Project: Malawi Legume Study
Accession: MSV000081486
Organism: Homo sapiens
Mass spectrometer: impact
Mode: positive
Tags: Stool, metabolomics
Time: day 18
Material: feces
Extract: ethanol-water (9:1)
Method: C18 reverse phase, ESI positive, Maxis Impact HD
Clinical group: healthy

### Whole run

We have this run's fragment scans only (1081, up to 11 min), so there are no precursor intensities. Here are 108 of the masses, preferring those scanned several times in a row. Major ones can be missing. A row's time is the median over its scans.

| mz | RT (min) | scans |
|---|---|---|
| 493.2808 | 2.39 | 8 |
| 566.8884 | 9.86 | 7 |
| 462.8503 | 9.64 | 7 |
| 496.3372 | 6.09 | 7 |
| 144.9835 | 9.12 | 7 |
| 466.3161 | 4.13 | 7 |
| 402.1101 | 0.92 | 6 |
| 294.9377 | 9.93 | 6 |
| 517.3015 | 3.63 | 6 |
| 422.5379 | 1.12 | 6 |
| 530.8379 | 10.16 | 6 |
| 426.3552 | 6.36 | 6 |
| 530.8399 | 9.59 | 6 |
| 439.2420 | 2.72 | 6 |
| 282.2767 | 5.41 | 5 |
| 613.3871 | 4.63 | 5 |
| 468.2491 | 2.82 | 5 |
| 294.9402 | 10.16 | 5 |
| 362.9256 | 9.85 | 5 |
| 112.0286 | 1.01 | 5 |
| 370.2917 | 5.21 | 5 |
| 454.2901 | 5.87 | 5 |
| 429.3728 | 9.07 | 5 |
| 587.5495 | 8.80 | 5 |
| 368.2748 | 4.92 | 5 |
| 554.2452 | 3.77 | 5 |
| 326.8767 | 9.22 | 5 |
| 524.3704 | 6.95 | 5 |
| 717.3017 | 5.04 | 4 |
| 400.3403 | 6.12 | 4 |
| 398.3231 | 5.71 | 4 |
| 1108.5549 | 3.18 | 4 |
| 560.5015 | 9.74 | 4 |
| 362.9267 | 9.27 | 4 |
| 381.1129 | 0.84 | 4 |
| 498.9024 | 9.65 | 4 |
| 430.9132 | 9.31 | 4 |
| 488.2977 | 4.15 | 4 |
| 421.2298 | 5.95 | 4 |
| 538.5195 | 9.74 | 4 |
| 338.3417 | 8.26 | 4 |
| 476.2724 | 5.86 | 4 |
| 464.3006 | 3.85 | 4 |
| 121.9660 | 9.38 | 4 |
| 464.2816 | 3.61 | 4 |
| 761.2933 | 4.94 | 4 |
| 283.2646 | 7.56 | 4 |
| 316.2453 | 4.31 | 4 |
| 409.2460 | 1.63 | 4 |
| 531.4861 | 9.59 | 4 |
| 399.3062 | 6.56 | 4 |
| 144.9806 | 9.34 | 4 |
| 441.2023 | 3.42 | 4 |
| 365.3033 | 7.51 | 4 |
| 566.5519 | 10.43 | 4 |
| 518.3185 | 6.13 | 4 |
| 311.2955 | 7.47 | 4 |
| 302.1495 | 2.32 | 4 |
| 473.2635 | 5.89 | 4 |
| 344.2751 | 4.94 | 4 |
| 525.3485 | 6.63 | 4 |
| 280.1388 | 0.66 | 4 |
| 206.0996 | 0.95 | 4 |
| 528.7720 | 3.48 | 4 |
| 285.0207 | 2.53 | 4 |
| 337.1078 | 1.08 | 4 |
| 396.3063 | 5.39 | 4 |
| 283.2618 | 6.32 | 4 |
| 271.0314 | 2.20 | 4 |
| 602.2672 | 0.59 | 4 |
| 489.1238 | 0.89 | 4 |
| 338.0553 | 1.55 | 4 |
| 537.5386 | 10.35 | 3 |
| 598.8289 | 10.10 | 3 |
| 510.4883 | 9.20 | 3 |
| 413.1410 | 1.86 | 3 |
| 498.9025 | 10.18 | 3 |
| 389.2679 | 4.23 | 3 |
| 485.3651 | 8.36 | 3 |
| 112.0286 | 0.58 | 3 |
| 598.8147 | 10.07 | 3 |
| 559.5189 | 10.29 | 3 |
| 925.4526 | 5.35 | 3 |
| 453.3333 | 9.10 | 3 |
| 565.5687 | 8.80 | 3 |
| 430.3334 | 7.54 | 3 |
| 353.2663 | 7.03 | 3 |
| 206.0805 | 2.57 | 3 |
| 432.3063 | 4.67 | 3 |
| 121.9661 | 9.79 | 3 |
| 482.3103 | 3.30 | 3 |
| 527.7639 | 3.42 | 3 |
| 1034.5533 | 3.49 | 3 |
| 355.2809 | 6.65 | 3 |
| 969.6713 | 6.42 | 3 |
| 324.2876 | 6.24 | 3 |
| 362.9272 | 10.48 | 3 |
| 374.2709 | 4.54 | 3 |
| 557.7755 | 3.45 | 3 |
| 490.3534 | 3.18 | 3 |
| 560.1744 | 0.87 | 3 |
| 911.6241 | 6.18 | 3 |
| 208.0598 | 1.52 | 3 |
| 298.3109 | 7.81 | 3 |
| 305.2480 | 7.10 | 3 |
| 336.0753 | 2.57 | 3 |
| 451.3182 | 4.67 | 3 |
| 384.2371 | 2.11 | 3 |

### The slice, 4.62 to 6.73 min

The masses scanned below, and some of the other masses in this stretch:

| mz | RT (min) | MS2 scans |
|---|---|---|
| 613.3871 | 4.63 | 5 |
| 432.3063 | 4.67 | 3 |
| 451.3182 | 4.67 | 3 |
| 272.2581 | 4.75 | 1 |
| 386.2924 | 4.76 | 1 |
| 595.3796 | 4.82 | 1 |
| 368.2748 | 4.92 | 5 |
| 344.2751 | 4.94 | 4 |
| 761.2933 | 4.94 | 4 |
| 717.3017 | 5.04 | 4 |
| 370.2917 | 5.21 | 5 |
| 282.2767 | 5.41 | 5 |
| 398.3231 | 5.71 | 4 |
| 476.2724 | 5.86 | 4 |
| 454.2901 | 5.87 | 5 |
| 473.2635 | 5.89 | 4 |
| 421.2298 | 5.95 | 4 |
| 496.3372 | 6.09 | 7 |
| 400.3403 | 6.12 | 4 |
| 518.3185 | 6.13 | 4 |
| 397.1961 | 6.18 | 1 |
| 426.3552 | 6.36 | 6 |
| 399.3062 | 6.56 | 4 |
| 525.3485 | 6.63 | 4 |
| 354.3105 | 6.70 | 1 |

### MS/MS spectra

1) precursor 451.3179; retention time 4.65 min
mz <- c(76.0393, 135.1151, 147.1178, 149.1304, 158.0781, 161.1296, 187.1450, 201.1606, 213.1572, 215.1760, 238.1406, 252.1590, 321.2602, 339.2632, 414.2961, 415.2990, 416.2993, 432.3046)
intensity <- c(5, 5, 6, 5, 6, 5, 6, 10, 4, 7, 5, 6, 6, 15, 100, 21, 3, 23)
Tentative composition C25H43N2O5+. This scan alone may not settle the call. Some main peaks are unassigned, so the spectrum may be mixed.

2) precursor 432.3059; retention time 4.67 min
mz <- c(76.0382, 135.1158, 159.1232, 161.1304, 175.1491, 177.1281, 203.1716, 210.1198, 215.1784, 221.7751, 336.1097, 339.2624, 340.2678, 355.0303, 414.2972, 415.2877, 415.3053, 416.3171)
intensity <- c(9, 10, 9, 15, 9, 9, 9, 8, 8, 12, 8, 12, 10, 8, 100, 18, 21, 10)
Precursor loses H2O to 414.2972. Low-mass fragments fit 159.1232 C6H15N4O+, 76.0382 C2H6NO2+. Candidate ion formulas, none certain: C21H42N3O6+ 0.37. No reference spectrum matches.

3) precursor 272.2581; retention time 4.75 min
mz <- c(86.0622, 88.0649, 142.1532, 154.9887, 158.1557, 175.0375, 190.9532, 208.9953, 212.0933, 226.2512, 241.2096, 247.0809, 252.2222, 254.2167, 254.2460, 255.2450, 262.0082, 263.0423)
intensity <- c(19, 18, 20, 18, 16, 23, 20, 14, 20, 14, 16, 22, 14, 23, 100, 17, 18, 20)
Precursor loses H2O to 254.2460, CH2O2 to 226.2512. Candidate ion formulas, none certain: C16H34NO2+ 0.36. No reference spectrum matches.

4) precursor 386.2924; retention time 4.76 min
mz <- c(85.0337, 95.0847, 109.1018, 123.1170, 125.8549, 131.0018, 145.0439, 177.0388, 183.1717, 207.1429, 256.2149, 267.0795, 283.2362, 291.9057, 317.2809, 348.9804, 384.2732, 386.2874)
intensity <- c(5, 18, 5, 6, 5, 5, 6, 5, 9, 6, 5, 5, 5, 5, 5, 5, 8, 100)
Tentative composition C21H40NO5+. This scan alone may not settle the call.

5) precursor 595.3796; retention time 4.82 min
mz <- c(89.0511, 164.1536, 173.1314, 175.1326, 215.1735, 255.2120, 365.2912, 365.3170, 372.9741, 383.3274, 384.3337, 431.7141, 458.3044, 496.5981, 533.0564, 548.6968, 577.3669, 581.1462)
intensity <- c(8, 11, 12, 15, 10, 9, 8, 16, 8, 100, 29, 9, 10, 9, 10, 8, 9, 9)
Ion formula C33H55O9+; adduct and structure open. This scan alone may not settle the call.

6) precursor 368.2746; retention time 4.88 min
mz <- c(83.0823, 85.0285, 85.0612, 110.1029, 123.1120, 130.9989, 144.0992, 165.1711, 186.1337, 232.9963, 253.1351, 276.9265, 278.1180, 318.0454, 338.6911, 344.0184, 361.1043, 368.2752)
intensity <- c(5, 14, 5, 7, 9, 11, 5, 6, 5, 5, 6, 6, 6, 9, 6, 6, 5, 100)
Low-mass fragments fit 85.0285 C4H5O2+. No formula scored well. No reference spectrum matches.

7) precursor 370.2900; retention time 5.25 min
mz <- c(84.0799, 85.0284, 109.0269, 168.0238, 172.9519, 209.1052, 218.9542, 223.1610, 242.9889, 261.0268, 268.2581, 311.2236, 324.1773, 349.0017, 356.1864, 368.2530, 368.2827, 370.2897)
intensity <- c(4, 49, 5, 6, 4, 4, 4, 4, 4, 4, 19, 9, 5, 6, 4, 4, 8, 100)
Low-mass fragments fit 85.0284 C4H5O2+, 84.0799 C5H10N+. No formula scored well. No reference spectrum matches.

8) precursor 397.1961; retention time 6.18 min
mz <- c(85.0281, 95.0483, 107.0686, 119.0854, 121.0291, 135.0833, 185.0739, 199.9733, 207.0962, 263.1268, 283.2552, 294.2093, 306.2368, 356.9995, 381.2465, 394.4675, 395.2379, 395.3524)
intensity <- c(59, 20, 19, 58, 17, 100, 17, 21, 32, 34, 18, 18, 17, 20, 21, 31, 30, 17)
Tentative composition C22H30NaO5+. This scan alone may not settle the call. Some main peaks are unassigned, so the spectrum may be mixed.

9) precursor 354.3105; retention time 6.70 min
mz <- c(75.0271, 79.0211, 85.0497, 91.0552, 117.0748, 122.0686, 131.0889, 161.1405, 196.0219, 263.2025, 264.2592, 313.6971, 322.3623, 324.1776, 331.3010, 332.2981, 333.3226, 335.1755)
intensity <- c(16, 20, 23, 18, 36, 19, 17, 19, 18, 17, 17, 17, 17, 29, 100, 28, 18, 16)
Low-mass fragments fit 91.0552 C7H7+. Often a marker: 91.0552 (benzyl or tropylium); isomers are possible. No formula scored well. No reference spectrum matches.

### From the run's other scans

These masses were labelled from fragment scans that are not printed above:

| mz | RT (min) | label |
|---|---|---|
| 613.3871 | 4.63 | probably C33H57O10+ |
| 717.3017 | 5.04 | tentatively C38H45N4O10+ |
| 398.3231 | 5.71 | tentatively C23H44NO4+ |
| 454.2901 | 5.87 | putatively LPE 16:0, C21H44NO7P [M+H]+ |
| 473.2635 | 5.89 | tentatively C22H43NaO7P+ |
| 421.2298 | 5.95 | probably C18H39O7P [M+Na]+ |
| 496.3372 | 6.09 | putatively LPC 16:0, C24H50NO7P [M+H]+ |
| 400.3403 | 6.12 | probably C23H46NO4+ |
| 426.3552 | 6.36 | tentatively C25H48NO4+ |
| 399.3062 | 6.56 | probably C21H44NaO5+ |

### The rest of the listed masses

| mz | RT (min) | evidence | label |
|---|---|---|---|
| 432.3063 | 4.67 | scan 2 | not assigned |
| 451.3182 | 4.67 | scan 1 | tentatively C25H43N2O5+ (the spectrum may be mixed) |
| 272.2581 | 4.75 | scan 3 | not assigned |
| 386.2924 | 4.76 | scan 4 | tentatively C21H40NO5+ |
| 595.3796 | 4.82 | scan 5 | probably C33H55O9+ |
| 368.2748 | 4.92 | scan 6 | not assigned |
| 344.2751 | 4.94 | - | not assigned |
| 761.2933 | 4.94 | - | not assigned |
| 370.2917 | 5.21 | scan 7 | not assigned |
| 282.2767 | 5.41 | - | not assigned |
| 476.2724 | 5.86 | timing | probably [M+Na]+ of the molecule that gives 454.2901 (putatively LPE 16:0) |
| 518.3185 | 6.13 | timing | probably [M+Na]+ of the molecule that gives 496.3372 (putatively LPC 16:0) |
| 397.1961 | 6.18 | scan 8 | tentatively C22H30NaO5+ (the spectrum may be mixed) |
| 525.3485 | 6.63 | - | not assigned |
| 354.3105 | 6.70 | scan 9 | not assigned |

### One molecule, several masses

- At 5.87 min, 2 masses probably come from one molecule, putatively LPE 16:0 (C21H44NO7P): 454.2901 [M+H]+ and 476.2724 [M+Na]+.
- At 6.09 min, 2 masses probably come from one molecule, putatively LPC 16:0 (C24H50NO7P): 496.3372 [M+H]+ and 518.3185 [M+Na]+.